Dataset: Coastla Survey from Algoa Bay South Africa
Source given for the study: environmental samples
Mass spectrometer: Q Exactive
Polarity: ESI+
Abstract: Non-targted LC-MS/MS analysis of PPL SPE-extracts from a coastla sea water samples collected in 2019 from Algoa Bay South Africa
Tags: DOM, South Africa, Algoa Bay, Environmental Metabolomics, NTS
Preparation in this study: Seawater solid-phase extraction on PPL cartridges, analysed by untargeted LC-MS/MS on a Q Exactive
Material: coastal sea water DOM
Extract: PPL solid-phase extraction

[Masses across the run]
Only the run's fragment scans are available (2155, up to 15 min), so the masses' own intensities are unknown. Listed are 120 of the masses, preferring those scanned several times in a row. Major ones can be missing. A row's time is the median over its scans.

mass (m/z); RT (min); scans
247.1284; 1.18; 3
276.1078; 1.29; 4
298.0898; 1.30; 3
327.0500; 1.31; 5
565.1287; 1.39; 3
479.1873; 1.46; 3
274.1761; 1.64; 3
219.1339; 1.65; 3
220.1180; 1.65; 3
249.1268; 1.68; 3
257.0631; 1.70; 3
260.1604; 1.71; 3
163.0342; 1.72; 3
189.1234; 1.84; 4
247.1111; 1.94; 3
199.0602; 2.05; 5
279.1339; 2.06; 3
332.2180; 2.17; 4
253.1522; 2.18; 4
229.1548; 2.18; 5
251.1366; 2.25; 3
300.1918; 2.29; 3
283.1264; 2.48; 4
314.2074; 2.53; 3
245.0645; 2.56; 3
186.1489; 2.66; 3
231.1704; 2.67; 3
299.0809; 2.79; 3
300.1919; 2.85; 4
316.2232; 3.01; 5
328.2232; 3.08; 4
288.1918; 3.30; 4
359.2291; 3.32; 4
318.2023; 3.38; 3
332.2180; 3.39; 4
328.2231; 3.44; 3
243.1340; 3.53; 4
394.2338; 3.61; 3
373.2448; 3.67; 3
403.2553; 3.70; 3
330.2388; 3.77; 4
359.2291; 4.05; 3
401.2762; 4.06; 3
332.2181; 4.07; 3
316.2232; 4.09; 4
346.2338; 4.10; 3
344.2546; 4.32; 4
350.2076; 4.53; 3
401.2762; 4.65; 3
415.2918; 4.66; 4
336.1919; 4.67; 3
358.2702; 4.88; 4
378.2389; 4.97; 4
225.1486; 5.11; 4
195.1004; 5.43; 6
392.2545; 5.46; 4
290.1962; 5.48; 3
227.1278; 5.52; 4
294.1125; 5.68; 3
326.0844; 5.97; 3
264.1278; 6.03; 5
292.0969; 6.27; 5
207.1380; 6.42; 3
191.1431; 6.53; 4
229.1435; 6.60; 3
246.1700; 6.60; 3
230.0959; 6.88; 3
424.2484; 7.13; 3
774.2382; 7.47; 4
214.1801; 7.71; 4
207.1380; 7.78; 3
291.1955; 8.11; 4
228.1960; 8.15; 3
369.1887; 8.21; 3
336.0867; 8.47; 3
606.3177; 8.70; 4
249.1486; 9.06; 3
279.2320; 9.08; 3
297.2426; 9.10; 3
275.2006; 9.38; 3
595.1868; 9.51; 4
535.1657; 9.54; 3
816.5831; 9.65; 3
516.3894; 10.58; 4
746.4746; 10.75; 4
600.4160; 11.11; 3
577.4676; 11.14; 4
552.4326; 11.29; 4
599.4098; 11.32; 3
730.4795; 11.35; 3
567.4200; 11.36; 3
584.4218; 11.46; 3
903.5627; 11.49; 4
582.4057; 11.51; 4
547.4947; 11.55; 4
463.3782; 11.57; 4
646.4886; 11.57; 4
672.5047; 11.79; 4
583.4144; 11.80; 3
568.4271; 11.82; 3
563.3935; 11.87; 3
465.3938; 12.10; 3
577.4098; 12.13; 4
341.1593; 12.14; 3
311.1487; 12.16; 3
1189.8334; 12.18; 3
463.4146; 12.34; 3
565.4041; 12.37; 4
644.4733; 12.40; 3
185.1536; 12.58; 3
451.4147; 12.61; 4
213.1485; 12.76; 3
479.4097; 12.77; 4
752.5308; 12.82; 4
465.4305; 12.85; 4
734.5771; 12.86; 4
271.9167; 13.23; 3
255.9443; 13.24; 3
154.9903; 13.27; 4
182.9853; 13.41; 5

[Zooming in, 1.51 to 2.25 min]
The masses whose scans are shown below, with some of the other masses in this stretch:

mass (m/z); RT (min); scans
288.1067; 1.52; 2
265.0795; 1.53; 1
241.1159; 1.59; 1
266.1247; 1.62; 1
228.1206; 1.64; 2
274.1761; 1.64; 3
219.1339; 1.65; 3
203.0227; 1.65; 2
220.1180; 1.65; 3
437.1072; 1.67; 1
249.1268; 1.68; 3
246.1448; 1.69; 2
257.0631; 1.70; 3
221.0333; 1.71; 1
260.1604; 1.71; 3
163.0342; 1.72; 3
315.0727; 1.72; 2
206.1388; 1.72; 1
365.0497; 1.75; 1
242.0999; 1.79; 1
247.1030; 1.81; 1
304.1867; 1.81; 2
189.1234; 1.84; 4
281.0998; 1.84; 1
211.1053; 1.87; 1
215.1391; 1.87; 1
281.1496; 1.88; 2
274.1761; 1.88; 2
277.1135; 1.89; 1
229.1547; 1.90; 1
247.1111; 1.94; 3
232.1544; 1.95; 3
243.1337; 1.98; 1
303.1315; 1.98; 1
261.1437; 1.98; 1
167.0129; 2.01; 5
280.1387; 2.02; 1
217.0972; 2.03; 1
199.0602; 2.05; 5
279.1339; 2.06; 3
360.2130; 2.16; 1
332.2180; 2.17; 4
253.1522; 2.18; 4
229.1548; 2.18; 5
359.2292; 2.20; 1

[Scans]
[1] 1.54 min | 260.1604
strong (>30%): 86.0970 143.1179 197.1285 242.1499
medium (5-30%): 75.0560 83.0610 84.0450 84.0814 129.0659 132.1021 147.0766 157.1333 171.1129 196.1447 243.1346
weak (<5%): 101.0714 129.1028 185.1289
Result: C11H22N3O4+; most likely C11H21N3O4 as [M+H]+. No structure assigned. Likely class: Carboxylic acids and derivatives.
Assigned peaks: 243.1346 C11H19N2O4+ (loss of NH3); 242.1499 C11H20N3O3+ (loss of H2O); 197.1285 C10H17N2O2+ (loss of CH5NO2); 196.1447 C10H18N3O+ (loss of CH2O2 + H2O); 171.1129 C8H15N2O2+ (loss of C3H7NO2); 157.1333 C8H17N2O+; 147.0766 C5H11N2O3+; 143.1179 C7H15N2O+; 132.1021 C6H14NO2+; 129.0659 C5H9N2O2+; 101.0714 C4H9N2O+; 86.0970 C5H12N+; 84.0814 C5H10N+; 84.0450 C4H6NO+; 83.0610 C4H7N2+; 75.0560 C2H7N2O+
Structure candidates for C11H21N3O4 [M+H]+, most likely first: 0.10 Gln-Ile, CCC(C)C(NC(=O)C(N)CCC(N)=O)C(=O)O; 0.06 Gln-Leu, CC(C)CC(NC(=O)C(N)CCC(N)=O)C(=O)O; 0.84 other

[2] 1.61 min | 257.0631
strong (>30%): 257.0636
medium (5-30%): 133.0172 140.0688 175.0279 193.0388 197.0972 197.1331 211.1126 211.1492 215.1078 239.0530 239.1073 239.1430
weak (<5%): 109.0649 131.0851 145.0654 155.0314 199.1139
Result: Losses from the precursor: H2O to 239.0530. No confident formula. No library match.

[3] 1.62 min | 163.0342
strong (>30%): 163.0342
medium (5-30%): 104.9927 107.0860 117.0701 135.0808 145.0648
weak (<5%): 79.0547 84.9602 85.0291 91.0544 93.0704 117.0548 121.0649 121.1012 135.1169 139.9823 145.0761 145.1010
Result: No confident formula. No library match.

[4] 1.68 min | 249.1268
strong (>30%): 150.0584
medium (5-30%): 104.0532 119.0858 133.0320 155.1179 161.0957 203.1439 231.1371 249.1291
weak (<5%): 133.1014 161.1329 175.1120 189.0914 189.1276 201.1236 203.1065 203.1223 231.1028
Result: C10H21N2O3S+; most likely C10H20N2O3S as [M+H]+. No structure assigned. Likely class: Carboxylic acids and derivatives.
Assigned peaks: 249.1291 precursor; 203.1223 C9H19N2OS+ (loss of CH2O2); 201.1236 C9H17N2O3+ (loss of CH4S); 155.1179 C8H15N2O+ (loss of C2H6O2S); 150.0584 C5H12NO2S+ (loss of C5H9NO); 133.1014 C10H13+; 133.0320 C5H9O2S+; 119.0858 C9H11+; 104.0532 C4H10NS+

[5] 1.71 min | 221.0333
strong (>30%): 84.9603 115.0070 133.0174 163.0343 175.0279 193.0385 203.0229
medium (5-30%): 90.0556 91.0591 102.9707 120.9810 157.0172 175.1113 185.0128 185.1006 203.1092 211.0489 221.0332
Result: Probably not a sample metabolite as such: calcium adduct ion, CaC6H13O6+.

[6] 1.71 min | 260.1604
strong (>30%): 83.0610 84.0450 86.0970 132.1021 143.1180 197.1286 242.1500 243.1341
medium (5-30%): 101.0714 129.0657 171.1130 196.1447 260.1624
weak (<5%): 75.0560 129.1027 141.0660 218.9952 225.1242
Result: C11H22N3O4+; most likely C11H21N3O4 as [M+H]+. No structure assigned. Likely class: Carboxylic acids and derivatives.
Assigned peaks: 260.1624 precursor; 243.1341 C11H19N2O4+ (loss of NH3); 242.1500 C11H20N3O3+ (loss of H2O); 225.1242 C11H17N2O3+ (loss of H2O + NH3); 197.1286 C10H17N2O2+ (loss of CH5NO2); 196.1447 C10H18N3O+ (loss of CH2O2 + H2O); 171.1130 C8H15N2O2+ (loss of C3H7NO2); 143.1180 C7H15N2O+; 141.0660 C6H9N2O2+; 132.1021 C6H14NO2+; 129.0657 C5H9N2O2+; 101.0714 C4H9N2O+; 86.0970 C5H12N+; 84.0450 C4H6NO+; 83.0610 C4H7N2+; 75.0560 C2H7N2O+
Structure candidates for C11H21N3O4 [M+H]+, most likely first: 0.10 Gln-Ile, CCC(C)C(NC(=O)C(N)CCC(N)=O)C(=O)O; 0.06 Gln-Leu, CC(C)CC(NC(=O)C(N)CCC(N)=O)C(=O)O; 0.84 other

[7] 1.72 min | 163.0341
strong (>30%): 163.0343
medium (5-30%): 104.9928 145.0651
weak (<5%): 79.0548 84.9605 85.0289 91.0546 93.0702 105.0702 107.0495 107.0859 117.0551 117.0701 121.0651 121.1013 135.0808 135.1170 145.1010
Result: Fragments with one fitting formula: 85.0289 C4H5O2+. No confident formula. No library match.

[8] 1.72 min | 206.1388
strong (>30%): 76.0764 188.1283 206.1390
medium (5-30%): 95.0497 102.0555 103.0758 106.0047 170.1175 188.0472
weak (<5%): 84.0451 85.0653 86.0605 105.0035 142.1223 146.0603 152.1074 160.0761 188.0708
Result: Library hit: Dexpanthenol; C9H19NO4; [M+H]+; C(CO)CNC(=O)C(O)C(C)(C)CO. Class: Lipids and lipid-like molecules / Fatty Acyls.
Assigned peaks: 206.1390 precursor; 188.1283 C9H18NO3+ (loss of H2O); 170.1175 C9H16NO2+ (loss of 2 H2O); 152.1074 C9H14NO+ (loss of 3 H2O); 142.1223 C8H16NO+ (loss of CH2O2 + H2O); 103.0758 C5H11O2+ (*C(O)C(C)(C)CO); 102.0555 C4H8NO2+ (*C(=O)NCCCO); 95.0497 C6H7O+; 86.0605 C4H8NO+; 85.0653 C5H9O+; 84.0451 C4H6NO+; 76.0764 C3H10NO+

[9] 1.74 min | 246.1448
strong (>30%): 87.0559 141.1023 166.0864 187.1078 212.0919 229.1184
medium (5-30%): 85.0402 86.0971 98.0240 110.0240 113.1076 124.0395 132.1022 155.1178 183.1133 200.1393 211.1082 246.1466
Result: C10H20N3O4+; most likely C10H19N3O4 as [M+H]+. No structure assigned.
Assigned peaks: 246.1466 precursor; 229.1184 C10H17N2O4+ (loss of NH3); 211.1082 C10H15N2O3+ (loss of H2O + NH3); 200.1393 C9H18N3O2+ (loss of CH2O2); 187.1078 C8H15N2O3+ (loss of C2H5NO); 183.1133 C9H15N2O2+ (loss of CH5NO2); 166.0864 C9H12NO2+; 155.1178 C8H15N2O+ (loss of C2H5NO3); 141.1023 C7H13N2O+; 132.1022 C6H14NO2+; 124.0395 C6H6NO2+; 113.1076 C6H13N2+; 110.0240 C5H4NO2+; 98.0240 C4H4NO2+; 87.0559 C3H7N2O+; 86.0971 C5H12N+; 85.0402 C3H5N2O+
Structure candidates for C10H19N3O4 [M+H]+, most likely first: 0.18 Asparaginyl-Isoleucine, CCC(C)C(NC(=O)C(N)CC(N)=O)C(=O)O; 0.04 Asn-Leu, CC(C)CC(NC(=O)C(N)CC(N)=O)C(=O)O; 0.78 other

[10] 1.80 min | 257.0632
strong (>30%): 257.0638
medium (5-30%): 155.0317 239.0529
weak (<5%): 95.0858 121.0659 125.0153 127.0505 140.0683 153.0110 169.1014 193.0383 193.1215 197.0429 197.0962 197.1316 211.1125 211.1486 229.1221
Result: Ion formula probably C9H14NaO7+.

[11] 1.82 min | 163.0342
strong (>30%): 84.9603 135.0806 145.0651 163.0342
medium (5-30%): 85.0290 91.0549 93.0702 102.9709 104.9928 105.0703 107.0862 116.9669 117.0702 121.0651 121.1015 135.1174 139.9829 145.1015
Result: Fragments with one fitting formula: 85.0290 C4H5O2+. No confident formula. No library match.

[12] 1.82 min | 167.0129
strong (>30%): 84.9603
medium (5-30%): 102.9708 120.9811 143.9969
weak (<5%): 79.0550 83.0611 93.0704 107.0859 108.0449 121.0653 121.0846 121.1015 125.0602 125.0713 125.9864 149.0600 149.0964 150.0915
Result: Reads as inorganic or metal-containing ion.

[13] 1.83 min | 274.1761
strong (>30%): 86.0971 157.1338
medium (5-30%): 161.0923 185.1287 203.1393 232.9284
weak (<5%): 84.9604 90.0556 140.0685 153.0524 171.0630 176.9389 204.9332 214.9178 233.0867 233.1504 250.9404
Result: C12H24N3O4+; most likely C12H23N3O4 as [M+H]+. No structure assigned. Likely class: Polypeptides.
Assigned peaks: 203.1393 C9H19N2O3+ (loss of C3H5NO); 185.1287 C9H17N2O2+ (loss of C3H7NO2); 161.0923 C6H13N2O3+; 157.1338 C8H17N2O+; 86.0971 C5H12N+
Structure candidates for C12H23N3O4 [M+H]+, most likely first: 0.27 Leu-Ala-Ala, CC(C)CC(N)C(=O)NC(C)C(=O)NC(C)C(=O)O; 0.11 Ile-Ala-Ala, CCC(C)C(N)C(=O)NC(C)C(=O)NC(C)C(=O)O; 0.06 Ala-Ile-Ala, CCC(C)C(NC(=O)C(C)N)C(=O)NC(C)C(=O)O; 0.04 Ala-Leu-Ala, CC(C)CC(NC(=O)C(C)N)C(=O)NC(C)C(=O)O; 0.52 other

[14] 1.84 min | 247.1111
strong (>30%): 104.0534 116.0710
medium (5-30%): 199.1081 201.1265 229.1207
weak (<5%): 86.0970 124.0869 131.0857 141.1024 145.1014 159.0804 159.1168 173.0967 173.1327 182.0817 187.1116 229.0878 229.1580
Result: Candidate ion formulas, none certain: C10H19N2O3S+ 0.64. Top candidate: [M+H]+ of C10H18N2O3S. Under C10H19N2O3S+: assigned ions: 199.1081 C9H15N2O3+, 182.0817 C9H12NO3+, 116.0710 C5H10NO2+, 104.0534 C4H10NS+. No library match.

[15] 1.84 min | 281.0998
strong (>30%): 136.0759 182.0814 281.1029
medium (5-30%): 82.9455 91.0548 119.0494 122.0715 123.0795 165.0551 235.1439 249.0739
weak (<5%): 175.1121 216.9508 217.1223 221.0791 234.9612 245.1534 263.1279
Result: Losses from the precursor: CH4O to 249.0739. Candidate ion formulas, none certain: C10H13N6O4+ 0.70. Top candidate: [M+H]+ of C10H12N6O4. Under C10H13N6O4+: assigned product ions: 249.0739 C9H9N6O3+, 122.0715 C6H8N3+. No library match.

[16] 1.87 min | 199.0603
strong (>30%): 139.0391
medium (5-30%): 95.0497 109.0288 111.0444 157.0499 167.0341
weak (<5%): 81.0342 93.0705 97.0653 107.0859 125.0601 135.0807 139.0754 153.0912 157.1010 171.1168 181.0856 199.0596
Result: C9H11O5+; most likely C9H10O5 as [M+H]+. No structure assigned.
Assigned peaks: 199.0596 precursor; 167.0341 C8H7O4+ (loss of CH4O); 157.0499 C7H9O4+ (loss of C2H2O); 139.0391 C7H7O3+ (loss of C2H4O2); 111.0444 C6H7O2+ (loss of C3H4O3); 109.0288 C6H5O2+ (loss of C3H6O3); 95.0497 C6H7O+

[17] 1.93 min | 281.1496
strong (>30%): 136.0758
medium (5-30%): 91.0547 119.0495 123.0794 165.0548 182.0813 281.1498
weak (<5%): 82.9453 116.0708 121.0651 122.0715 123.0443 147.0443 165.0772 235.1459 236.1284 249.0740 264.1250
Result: C14H21N2O4+; most likely C14H20N2O4 as [M+H]+. No structure assigned. Likely class: Carboxylic acids and derivatives.
Assigned peaks: 281.1498 precursor; 182.0813 C9H12NO3+ (loss of C5H9NO); 165.0548 C9H9O3+; 136.0758 C8H10NO+; 119.0495 C8H7O+; 91.0547 C7H7+
Structure candidates for C14H20N2O4 [M+H]+, most likely first: 0.07 2-(5-aminopentanoylamino)-3-(4-hydroxyphenyl)propanoic acid, NCCCCC(=O)NC(Cc1ccc(O)cc1)C(=O)O; 0.06 Val-Tyr, CC(C)C(N)C(=O)NC(Cc1ccc(O)cc1)C(=O)O; 0.87 other

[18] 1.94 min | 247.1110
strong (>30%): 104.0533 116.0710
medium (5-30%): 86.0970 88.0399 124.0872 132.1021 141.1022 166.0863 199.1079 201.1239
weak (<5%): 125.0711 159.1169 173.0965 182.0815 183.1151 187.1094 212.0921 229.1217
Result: Tentatively Methionylproline, CSCCC(N)C(=O)N1CCCC1C(=O)O or a related isomer (C10H18N2O3S, [M+H]+). Likely class: Carboxylic acids and derivatives.
Assigned peaks: 201.1239 C9H17N2O3+ (loss of CH2S); 199.1079 C9H15N2O3+ (loss of CH4S); 166.0863 C9H12NO2+; 141.1022 C7H13N2O+; 132.1021 C6H14NO2+; 116.0710 C5H10NO2+; 104.0533 C4H10NS+; 88.0399 C3H6NO2+; 86.0970 C5H12N+

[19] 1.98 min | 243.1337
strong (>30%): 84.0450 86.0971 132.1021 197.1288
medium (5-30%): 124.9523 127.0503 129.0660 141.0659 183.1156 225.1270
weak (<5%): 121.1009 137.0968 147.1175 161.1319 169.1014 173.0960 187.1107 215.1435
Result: The ion is C11H19N2O4+. Likely class: Carboxylic acids and derivatives.
Assigned peaks: 197.1288 C10H17N2O2+ (loss of CH2O2); 141.0659 C6H9N2O2+; 132.1021 C6H14NO2+; 129.0660 C5H9N2O2+; 127.0503 C5H7N2O2+; 86.0971 C5H12N+; 84.0450 C4H6NO+

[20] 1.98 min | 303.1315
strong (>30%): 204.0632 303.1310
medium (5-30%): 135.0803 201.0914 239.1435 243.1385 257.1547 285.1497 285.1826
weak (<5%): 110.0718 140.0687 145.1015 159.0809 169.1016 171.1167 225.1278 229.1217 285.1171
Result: Ion formula probably C14H20N2NaO4+.
Assigned peaks: 303.1310 precursor; 204.0632 C9H11NNaO3+ (loss of C5H9NO); 201.0914 C13H13O2+; 171.1167 C13H15+; 169.1016 C13H13+; 159.0809 C11H11O+; 145.1015 C11H13+; 140.0687 C5H11NNaO2+; 135.0803 C9H11O+

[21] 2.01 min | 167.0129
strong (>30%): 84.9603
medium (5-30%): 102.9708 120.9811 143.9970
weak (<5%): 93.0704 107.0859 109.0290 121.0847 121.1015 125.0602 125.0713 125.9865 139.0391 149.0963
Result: Reads as inorganic or metal-containing ion.

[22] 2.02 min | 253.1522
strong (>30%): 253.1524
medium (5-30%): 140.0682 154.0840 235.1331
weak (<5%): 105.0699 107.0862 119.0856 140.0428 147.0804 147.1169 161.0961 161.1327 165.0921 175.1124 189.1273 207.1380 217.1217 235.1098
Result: C11H22N2NaO3+; most likely C11H22N2O3 as [M+Na]+. No structure assigned. This scan alone may not settle the call.
Assigned peaks: 253.1524 precursor; 165.0921 C10H13O2+; 161.0961 C11H13O+; 154.0840 C6H13NNaO2+ (loss of C5H9NO); 147.0804 C10H11O+; 140.0682 C5H11NNaO2+; 119.0856 C9H11+; 107.0862 C8H11+; 105.0699 C8H9+

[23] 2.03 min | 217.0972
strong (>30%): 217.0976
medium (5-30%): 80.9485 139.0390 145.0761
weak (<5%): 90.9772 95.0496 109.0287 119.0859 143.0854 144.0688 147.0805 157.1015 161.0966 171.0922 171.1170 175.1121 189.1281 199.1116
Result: C12H13N2O2+; most likely C12H12N2O2 as [M+H]+. No structure assigned.

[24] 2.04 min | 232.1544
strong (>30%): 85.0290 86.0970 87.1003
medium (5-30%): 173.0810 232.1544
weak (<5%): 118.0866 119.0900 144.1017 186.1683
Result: Lipid: CAR 4:0 (C11H21NO4, [M+H]+).
Assigned peaks: 232.1544 precursor; 173.0810 C8H13O4+ (loss of C3H9N); 86.0970 C5H12N+; 85.0290 C4H5O2+

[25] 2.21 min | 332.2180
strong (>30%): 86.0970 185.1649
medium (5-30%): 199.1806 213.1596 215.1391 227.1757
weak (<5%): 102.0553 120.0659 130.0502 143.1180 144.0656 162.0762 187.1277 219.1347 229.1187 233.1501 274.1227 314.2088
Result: Tentatively Leu-Val-Thr, CC(C)CC(N)C(=O)NC(C(=O)NC(C(=O)O)C(C)O)C(C)C or a related isomer (C15H29N3O5, [M+H]+).
Assigned peaks: 314.2088 C15H28N3O4+ (loss of H2O); 233.1501 C10H21N2O4+ (loss of C5H9NO); 227.1757 C12H23N2O2+; 215.1391 C10H19N2O3+; 213.1596 C11H21N2O2+; 199.1806 C11H23N2O+; 185.1649 C10H21N2O+; 143.1180 C7H15N2O+; 86.0970 C5H12N+
Structure candidates for C15H29N3O5 [M+H]+, most likely first: 0.09 Leu-Val-Thr, CC(C)CC(N)C(=O)NC(C(=O)NC(C(=O)O)C(C)O)C(C)C; 0.05 Val-Leu-Thr, CC(C)CC(NC(=O)C(N)C(C)C)C(=O)NC(C(=O)O)C(C)O; 0.04 Ile-Val-Thr, CCC(C)C(N)C(=O)NC(C(=O)NC(C(=O)O)C(C)O)C(C)C; 0.82 other

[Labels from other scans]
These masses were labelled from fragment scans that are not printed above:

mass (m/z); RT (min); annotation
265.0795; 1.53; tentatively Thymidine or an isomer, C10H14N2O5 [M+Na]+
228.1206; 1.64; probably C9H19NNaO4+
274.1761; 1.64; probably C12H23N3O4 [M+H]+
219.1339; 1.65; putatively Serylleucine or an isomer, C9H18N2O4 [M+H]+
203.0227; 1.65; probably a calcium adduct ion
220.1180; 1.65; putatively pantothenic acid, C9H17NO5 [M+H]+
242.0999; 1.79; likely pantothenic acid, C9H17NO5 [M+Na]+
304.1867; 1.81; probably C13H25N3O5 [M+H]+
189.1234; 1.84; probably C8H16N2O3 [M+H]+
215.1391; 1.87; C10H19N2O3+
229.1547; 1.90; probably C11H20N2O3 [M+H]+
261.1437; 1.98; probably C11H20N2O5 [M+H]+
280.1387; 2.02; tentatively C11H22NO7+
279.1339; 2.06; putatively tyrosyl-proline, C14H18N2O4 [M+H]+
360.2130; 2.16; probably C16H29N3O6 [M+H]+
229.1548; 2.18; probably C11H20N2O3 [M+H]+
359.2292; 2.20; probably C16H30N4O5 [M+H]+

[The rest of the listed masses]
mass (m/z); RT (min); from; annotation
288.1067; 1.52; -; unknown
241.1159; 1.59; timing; probably [M+Na]+ of the molecule that gives 219.1339 (putatively Serylleucine or an isomer)
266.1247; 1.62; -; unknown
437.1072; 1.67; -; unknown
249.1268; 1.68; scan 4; probably C10H20N2O3S [M+H]+
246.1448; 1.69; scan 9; probably C10H19N3O4 [M+H]+
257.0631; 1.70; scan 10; tentatively C9H14NaO7+
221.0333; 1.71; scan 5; probably a calcium adduct ion
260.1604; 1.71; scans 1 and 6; probably C11H21N3O4 [M+H]+
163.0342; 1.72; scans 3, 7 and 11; unknown
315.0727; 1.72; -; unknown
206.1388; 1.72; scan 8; putatively Dexpanthenol, C9H19NO4 [M+H]+
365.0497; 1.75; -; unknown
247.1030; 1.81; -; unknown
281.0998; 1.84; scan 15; unknown
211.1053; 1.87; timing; probably [M+Na]+ of the molecule that gives 189.1234 (C8H16N2O3)
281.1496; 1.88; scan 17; probably C14H20N2O4 [M+H]+
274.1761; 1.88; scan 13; probably C12H23N3O4 [M+H]+
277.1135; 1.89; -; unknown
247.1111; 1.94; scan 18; tentatively Methionylproline or an isomer, C10H18N2O3S [M+H]+
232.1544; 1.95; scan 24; CAR 4:0, C11H21NO4 [M+H]+
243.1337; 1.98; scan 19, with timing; probably [M+H-H2O]+ of the molecule that gives 261.1437 (C11H20N2O5)
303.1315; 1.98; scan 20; tentatively C14H20N2NaO4+
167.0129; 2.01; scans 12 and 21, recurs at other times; probably an inorganic or metal-containing ion (perhaps background, or a peak's tail)
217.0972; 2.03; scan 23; probably C12H12N2O2 [M+H]+
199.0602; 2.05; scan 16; probably C9H10O5 [M+H]+
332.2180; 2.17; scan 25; tentatively Leu-Val-Thr or an isomer, C15H29N3O5 [M+H]+
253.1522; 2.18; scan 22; probably C11H22N2O3 [M+Na]+

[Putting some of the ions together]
- At 1.65 min, 2 masses probably come from one molecule, putatively Serylleucine or an isomer (C9H18N2O4): 219.1339 [M+H]+ and 241.1159 [M+Na]+.
- At 1.84 min, 2 masses probably come from one molecule, C8H16N2O3: 189.1234 [M+H]+ and 211.1053 [M+Na]+.
- At 1.98 min, 2 masses probably come from one molecule, C11H20N2O5: 261.1437 [M+H]+ and 243.1337 [M+H-H2O]+.